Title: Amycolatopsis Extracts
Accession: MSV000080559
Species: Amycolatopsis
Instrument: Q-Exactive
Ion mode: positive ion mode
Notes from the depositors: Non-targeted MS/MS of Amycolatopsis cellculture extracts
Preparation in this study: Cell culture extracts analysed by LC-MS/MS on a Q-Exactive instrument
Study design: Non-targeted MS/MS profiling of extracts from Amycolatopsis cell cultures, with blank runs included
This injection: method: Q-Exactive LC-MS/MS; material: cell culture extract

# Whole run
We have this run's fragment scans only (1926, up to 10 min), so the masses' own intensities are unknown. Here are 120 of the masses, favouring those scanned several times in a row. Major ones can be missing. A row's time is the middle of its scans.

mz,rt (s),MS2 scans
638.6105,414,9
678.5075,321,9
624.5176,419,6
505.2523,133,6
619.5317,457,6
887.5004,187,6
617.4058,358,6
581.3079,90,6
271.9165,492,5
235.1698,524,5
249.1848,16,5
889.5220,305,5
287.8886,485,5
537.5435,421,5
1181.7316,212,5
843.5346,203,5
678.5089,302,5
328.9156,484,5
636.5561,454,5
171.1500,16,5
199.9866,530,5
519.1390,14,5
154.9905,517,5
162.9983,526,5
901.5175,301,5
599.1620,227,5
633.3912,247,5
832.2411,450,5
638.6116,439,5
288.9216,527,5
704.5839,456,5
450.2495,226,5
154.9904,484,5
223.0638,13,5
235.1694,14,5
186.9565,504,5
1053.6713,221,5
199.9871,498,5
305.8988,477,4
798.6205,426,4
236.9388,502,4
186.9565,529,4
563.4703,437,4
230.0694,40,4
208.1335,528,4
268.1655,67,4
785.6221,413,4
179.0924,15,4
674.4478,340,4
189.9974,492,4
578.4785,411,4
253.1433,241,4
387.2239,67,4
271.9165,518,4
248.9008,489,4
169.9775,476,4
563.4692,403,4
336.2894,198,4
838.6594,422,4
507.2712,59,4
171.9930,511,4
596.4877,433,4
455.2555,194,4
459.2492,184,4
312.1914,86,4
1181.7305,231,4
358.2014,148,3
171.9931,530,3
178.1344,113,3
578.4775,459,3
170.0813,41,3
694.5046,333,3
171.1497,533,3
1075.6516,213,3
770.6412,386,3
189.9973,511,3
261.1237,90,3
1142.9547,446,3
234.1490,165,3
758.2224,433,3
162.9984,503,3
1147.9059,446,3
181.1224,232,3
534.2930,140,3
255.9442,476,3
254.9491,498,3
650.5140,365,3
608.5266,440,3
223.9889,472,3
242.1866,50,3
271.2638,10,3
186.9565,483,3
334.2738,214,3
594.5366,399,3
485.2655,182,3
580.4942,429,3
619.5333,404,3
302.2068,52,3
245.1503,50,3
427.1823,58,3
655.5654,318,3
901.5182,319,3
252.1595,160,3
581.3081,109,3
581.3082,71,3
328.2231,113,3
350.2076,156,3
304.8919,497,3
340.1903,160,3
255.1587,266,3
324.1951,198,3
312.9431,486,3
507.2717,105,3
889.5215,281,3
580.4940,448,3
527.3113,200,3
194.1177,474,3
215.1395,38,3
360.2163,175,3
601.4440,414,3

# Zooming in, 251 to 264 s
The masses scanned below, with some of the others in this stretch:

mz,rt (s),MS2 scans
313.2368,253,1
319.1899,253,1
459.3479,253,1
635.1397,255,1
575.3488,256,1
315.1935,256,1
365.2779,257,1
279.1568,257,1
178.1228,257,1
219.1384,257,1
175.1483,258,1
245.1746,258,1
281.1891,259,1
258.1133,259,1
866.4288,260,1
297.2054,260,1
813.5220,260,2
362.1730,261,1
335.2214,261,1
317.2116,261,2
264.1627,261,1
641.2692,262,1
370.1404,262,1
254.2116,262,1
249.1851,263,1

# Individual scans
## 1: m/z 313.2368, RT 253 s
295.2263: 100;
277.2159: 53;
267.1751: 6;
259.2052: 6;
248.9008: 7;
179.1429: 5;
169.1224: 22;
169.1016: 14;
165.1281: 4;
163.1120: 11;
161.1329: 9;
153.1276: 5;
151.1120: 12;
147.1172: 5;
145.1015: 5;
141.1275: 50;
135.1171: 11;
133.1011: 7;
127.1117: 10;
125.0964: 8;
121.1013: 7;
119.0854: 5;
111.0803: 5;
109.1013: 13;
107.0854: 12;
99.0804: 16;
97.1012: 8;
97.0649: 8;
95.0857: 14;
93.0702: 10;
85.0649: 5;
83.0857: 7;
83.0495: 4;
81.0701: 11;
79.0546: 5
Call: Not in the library, but it fragments like FA 18:2;O offset by +15.9949 = +O. Formula C18H32O4, [M+H]+. Treat the relationship as a lead only.
Fragment ions: 79.0546 = C6H7+; 81.0701 = C6H9+; 83.0857 = C6H11+; 93.0702 = C7H9+; 95.0857 = C7H11+; 97.0649 = C6H9O+; 97.1012 = C7H13+; 99.0804 = C6H11O+; 107.0854 = C8H11+; 109.1013 = C8H13+; 111.0803 = C7H11O+; 119.0854 = C9H11+; 121.1013 = C9H13+; 125.0964 = C8H13O+; 127.1117 = C8H15O+; 133.1011 = C10H13+; 135.1171 = C10H15+; 145.1015 = C11H13+; 147.1172 = C11H15+; 151.1120 = C10H15O+; 153.1276 = C10H17O+; 161.1329 = C12H17+; 163.1120 = C11H15O+; 165.1281 = C11H17O+; 169.1224 = C10H17O2+; 179.1429 = C12H19O+; 259.2052 = C18H27O+; 277.2159 = C18H29O2+; 295.2263 = C18H31O3+

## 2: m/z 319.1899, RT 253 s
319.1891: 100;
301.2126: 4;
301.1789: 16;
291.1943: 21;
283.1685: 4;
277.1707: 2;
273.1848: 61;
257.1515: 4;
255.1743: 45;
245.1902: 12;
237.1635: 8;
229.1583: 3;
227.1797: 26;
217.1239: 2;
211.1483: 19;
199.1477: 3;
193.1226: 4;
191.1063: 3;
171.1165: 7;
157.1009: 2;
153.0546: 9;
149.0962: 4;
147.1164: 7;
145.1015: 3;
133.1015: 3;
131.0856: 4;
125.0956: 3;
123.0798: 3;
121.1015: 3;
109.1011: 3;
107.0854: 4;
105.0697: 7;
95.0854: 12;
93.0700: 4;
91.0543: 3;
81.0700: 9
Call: The ion is C19H27O4+. Estimated probability 1.00.
Fragment ions: 81.0700 = C6H9+; 91.0543 = C7H7+; 93.0700 = C7H9+; 95.0854 = C7H11+; 105.0697 = C8H9+; 107.0854 = C8H11+; 109.1011 = C8H13+; 121.1015 = C9H13+; 123.0798 = C8H11O+; 125.0956 = C8H13O+; 131.0856 = C10H11+; 133.1015 = C10H13+; 145.1015 = C11H13+; 147.1164 = C11H15+; 149.0962 = C10H13O+; 153.0546 = C8H9O3+; 171.1165 = C13H15+; 191.1063 = C12H15O2+; 193.1226 = C12H17O2+; 199.1477 = C15H19+; 211.1483 = C16H19+; 217.1239 = C14H17O2+; 227.1797 = C17H23+; 229.1583 = C16H21O+; 237.1635 = C18H21+; 245.1902 = C17H25O+; 255.1743 = C18H23O+; 273.1848 = C18H25O2+; 283.1685 = C19H23O2+; 291.1943 = C18H27O3+; 301.1789 = C19H25O3+; 319.1891 = precursor

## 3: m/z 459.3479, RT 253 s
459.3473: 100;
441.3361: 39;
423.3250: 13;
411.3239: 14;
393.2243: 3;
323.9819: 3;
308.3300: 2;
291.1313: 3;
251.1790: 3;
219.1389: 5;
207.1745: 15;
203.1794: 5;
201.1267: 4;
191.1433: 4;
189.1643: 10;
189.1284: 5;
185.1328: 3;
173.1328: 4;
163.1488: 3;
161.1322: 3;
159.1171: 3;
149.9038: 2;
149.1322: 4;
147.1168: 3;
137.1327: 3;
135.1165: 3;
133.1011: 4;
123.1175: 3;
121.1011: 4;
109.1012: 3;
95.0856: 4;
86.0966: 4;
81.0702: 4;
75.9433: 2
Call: The ion is C29H47O4+. Estimated probability 1.00.
Fragment ions: 81.0702 = C6H9+; 95.0856 = C7H11+; 109.1012 = C8H13+; 121.1011 = C9H13+; 123.1175 = C9H15+; 133.1011 = C10H13+; 135.1165 = C10H15+; 137.1327 = C10H17+; 147.1168 = C11H15+; 149.1322 = C11H17+; 159.1171 = C12H15+; 161.1322 = C12H17+; 163.1488 = C12H19+; 173.1328 = C13H17+; 185.1328 = C14H17+; 189.1284 = C13H17O+; 189.1643 = C14H21+; 191.1433 = C13H19O+; 201.1267 = C14H17O+; 203.1794 = C15H23+; 207.1745 = C14H23O+; 219.1389 = C14H19O2+; 251.1790 = C19H23+; 423.3250 = C29H43O2+; 441.3361 = C29H45O3+; 459.3473 = precursor

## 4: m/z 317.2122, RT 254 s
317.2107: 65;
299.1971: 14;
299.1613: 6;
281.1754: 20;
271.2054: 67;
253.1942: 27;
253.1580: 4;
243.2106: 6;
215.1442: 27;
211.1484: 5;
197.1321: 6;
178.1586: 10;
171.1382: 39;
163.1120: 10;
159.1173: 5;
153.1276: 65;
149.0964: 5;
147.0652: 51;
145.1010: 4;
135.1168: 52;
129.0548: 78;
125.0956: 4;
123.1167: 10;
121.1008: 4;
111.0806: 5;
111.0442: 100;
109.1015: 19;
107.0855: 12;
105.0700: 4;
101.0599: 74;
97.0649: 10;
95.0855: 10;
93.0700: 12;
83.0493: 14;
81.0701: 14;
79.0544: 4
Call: Ion formula probably C20H29O3+. This scan alone may not settle the call. Estimated probability 0.66.
Fragment ions: 81.0701 = C6H9+; 83.0493 = C5H7O+; 93.0700 = C7H9+; 95.0855 = C7H11+; 97.0649 = C6H9O+; 101.0599 = C5H9O2+; 105.0700 = C8H9+; 107.0855 = C8H11+; 109.1015 = C8H13+; 111.0442 = C6H7O2+; 111.0806 = C7H11O+; 123.1167 = C9H15+; 125.0956 = C8H13O+; 129.0548 = C6H9O3+; 135.1168 = C10H15+; 145.1010 = C11H13+; 149.0964 = C10H13O+; 153.1276 = C10H17O+; 159.1173 = C12H15+; 163.1120 = C11H15O+; 171.1382 = C10H19O2+; 197.1321 = C15H17+; 211.1484 = C16H19+; 215.1442 = C15H19O+; 243.2106 = C18H27+; 253.1942 = C19H25+; 271.2054 = C19H27O+; 317.2107 = precursor

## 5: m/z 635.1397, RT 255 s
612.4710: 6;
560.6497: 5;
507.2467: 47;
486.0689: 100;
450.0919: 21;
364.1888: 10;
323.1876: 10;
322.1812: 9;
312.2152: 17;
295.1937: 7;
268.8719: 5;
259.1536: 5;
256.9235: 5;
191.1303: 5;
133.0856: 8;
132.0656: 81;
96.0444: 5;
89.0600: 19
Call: Low-mass fragments fit 132.0656 C5H10NO3+, 89.0600 C4H9O2+. Formula: undetermined. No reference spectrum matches.

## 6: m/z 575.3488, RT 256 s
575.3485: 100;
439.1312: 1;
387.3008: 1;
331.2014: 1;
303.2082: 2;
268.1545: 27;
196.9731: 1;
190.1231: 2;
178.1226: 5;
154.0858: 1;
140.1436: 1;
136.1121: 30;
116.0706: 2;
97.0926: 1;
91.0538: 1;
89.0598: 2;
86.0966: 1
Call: Low-mass fragments fit 136.1121 C9H14N+, 116.0706 C5H10NO2+, 91.0538 C7H7+, 89.0598 C4H9O2+. Candidate ion formulas, none certain: C35H47N2O5+, score 0.20. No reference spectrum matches.

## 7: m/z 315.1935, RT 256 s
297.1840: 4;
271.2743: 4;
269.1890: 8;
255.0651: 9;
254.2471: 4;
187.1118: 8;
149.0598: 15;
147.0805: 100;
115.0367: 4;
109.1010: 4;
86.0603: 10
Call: Ion C20H27O3+, likely [M+H]+ of C20H26O3; structure open. Estimated probability 0.74.
Candidates for C20H26O3 [M+H]+, with the chance of each: CC(C)c1ccc2c(c1)C(=O)CC1C(C)(C(=O)O)CCCC21C, p=0.29; C=C(C)c1ccc2c(c1)CCC1C(C)(CCCC1(C)C(=O)O)O2, p=0.04; 12-Oxograndiflorenic acid, C=C1CC23CCC4C(C)(C(=O)O)CCCC4(C)C2=CC(=O)C1C3, p=0.03; other, p=0.64
Fragment ions: 109.1010 = C8H13+; 147.0805 = C10H11O+; 149.0598 = C9H9O2+; 187.1118 = C13H15O+; 269.1890 = C19H25O+

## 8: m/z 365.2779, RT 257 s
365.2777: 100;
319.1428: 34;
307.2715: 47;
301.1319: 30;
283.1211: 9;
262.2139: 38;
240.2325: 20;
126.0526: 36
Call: [M+Na]+ of C19H38N2O3; probably Lauramidopropyl betaine, CCCCCCCCCCCC(=O)NCCC[N+](C)(C)CC(=O)[O-] or a near isomer. Estimated probability 0.89.
Fragment ions: 126.0526 = C4H9NNaO2+; 240.2325 = C15H30NO+; 262.2139 = C15H29NNaO+; 307.2715 = C17H36N2NaO+; 365.2777 = precursor

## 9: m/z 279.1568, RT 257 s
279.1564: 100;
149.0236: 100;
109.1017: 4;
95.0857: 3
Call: Ion formula probably C14H24NaO4+. The call may need more than this one scan.

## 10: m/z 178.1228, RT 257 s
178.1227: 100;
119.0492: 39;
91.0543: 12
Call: The ion is C11H16NO+. Estimated probability 1.00.
Candidates for C11H16NO [M]+, with the chance of each: trimethyl(phenacyl)azanium, C[N+](C)(C)CC(=O)c1ccccc1, p=0.28; (2-formylphenyl)methyl-trimethylazanium, C[N+](C)(C)Cc1ccccc1C=O, p=0.18; [(E)-2-(4-hydroxyphenyl)ethenyl]-trimethylazanium, C[N+](C)(C)C=Cc1ccc(O)cc1, p=0.13; trimethyl-(4-methylbenzoyl)azanium, Cc1ccc(C(=O)[N+](C)(C)C)cc1, p=0.05; other, p=0.36
Fragment ions: 91.0543 = C7H7+; 119.0492 = C8H7O+; 178.1227 = precursor

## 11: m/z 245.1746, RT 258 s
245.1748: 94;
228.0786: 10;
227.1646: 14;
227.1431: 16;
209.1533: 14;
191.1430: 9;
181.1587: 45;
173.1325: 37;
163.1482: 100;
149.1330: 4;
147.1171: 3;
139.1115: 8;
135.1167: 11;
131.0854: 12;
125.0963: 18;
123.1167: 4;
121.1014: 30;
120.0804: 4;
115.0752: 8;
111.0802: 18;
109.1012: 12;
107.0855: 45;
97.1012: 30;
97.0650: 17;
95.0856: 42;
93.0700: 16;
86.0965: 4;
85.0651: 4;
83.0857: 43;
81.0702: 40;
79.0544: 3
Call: C13H24O4, [M+H]+: Brassylic acid or an isomer (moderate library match). O=C(O)CCCCCCCCCCCC(=O)O Lipid shorthand: FA 13:1;O2. Chain, branch and double-bond positions are not determined.
Fragment ions: 79.0544 = C6H7+; 81.0702 = C6H9+; 83.0857 = C6H11+; 85.0651 = C5H9O+; 93.0700 = C7H9+; 95.0856 = C7H11+; 97.0650 = C6H9O+; 97.1012 = C7H13+; 107.0855 = C8H11+; 109.1012 = C8H13+; 111.0802 = C7H11O+; 115.0752 = C6H11O2+; 121.1014 = C9H13+; 123.1167 = C9H15+; 125.0963 = C8H13O+; 131.0854 = C10H11+; 135.1167 = C10H15+; 139.1115 = C9H15O+; 147.1171 = C11H15+; 149.1330 = C11H17+; 163.1482 = C12H19+; 173.1325 = C13H17+; 181.1587 = C12H21O+; 191.1430 = C13H19O+; 209.1533 = C13H21O2+; 227.1646 = C13H23O3+; 245.1748 = precursor

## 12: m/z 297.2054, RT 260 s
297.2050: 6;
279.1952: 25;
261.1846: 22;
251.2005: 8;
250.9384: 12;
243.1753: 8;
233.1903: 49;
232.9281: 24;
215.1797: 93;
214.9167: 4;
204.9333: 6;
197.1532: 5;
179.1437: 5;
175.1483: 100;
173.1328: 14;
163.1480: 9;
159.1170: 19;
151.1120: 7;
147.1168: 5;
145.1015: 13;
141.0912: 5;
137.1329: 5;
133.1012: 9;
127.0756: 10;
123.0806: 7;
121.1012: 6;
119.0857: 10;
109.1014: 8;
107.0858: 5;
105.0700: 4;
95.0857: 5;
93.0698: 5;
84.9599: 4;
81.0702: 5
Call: The ion is C17H29O4+. Estimated probability 0.99.
Fragment ions: 81.0702 = C6H9+; 93.0698 = C7H9+; 95.0857 = C7H11+; 105.0700 = C8H9+; 107.0858 = C8H11+; 109.1014 = C8H13+; 119.0857 = C9H11+; 121.1012 = C9H13+; 123.0806 = C8H11O+; 127.0756 = C7H11O2+; 133.1012 = C10H13+; 137.1329 = C10H17+; 141.0912 = C8H13O2+; 145.1015 = C11H13+; 147.1168 = C11H15+; 151.1120 = C10H15O+; 159.1170 = C12H15+; 163.1480 = C12H19+; 175.1483 = C13H19+; 179.1437 = C12H19O+; 197.1532 = C12H21O2+; 215.1797 = C16H23+; 233.1903 = C16H25O+; 243.1753 = C17H23O+; 251.2005 = C16H27O2+; 261.1846 = C17H25O2+; 279.1952 = C17H27O3+; 297.2050 = precursor

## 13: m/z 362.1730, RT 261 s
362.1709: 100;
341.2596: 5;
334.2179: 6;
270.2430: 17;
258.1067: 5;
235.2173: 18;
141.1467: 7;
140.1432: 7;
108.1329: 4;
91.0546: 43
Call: Low-mass fragments fit 140.1432 C9H18N+, 91.0546 C7H7+. Formula: undetermined. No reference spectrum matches.

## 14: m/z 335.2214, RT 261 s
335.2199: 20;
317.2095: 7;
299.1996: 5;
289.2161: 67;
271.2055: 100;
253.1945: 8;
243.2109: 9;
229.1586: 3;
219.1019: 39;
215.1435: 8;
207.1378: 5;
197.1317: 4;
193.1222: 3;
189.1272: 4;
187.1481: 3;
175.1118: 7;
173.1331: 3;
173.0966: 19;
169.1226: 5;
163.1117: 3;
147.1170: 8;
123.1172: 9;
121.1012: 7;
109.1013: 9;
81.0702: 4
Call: Ion C20H31O4+, likely [M+H]+ of C20H30O4; structure open. Estimated probability 0.87.
Fragment ions: 81.0702 = C6H9+; 109.1013 = C8H13+; 121.1012 = C9H13+; 123.1172 = C9H15+; 147.1170 = C11H15+; 169.1226 = C10H17O2+; 173.0966 = C12H13O+; 175.1118 = C12H15O+; 207.1378 = C13H19O2+; 215.1435 = C15H19O+; 219.1019 = C13H15O3+; 243.2109 = C18H27+; 253.1945 = C19H25+; 271.2055 = C19H27O+; 289.2161 = C19H29O2+; 299.1996 = C20H27O2+; 335.2199 = precursor

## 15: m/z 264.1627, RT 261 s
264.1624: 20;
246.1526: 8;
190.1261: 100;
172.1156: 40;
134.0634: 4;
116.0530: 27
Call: Ion formula probably C12H26NO3S+. Estimated probability 0.68.
Fragment ions: 116.0530 = C5H10NS+; 134.0634 = C5H12NOS+; 172.1156 = C9H18NS+; 190.1261 = C9H20NOS+; 246.1526 = C12H24NO2S+; 264.1624 = precursor

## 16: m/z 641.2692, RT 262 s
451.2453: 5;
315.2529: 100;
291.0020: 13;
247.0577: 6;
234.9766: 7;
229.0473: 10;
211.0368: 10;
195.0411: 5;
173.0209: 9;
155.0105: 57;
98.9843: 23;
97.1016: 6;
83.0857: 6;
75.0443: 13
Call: Low-mass fragments fit 97.1016 C7H13+, 83.0857 C6H11+, 75.0443 C3H7O2+. Formula: undetermined. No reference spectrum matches.

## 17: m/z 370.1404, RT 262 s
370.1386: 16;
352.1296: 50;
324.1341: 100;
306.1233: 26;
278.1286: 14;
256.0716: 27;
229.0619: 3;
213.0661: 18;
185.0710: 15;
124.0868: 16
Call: Ion C19H20N3O5+, likely [M+H]+ of C19H19N3O5; structure open. Estimated probability 0.95.
Fragment ions: 124.0868 = C6H10N3+; 185.0710 = C11H9N2O+; 213.0661 = C12H9N2O2+; 256.0716 = C13H10N3O3+; 278.1286 = C17H16N3O+; 306.1233 = C18H16N3O2+; 324.1341 = C18H18N3O3+; 352.1296 = C19H18N3O4+; 370.1386 = precursor

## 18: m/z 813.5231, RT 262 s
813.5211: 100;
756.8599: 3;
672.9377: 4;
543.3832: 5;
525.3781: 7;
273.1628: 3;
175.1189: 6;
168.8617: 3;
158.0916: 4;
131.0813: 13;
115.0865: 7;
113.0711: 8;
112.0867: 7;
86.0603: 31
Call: Ion formula probably C37H69N10O10+. Estimated probability 0.51.
Fragment ions: 86.0603 = C4H8NO+; 112.0867 = C5H10N3+; 113.0711 = C5H9N2O+; 115.0865 = C5H11N2O+; 131.0813 = C5H11N2O2+; 175.1189 = C6H15N4O2+; 813.5211 = precursor

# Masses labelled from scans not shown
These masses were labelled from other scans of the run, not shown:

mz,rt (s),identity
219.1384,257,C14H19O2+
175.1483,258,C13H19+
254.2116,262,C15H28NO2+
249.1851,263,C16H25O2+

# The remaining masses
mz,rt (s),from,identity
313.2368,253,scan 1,probably C18H32O4 [M+H]+
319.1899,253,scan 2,C19H27O4+
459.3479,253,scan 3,C29H47O4+
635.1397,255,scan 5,unassigned
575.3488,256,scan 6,unassigned
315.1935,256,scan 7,probably C20H26O3 [M+H]+
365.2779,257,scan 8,"likely Lauramidopropyl betaine or an isomer, C19H38N2O3 [M+Na]+, usually a lab contaminant"
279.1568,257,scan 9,tentatively C14H24NaO4+
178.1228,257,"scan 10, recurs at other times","C11H16NO+ (perhaps background, or a peak's tail)"
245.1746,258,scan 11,"tentatively Brassylic acid or an isomer, C13H24O4 [M+H]+, usually a lab contaminant"
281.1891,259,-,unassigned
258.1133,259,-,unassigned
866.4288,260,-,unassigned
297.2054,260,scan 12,C17H29O4+
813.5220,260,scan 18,tentatively C37H69N10O10+
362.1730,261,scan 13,unassigned
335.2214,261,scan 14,probably C20H30O4 [M+H]+
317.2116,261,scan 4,tentatively C20H29O3+
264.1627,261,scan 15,tentatively C12H26NO3S+
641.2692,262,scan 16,unassigned
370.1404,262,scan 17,probably C19H19N3O5 [M+H]+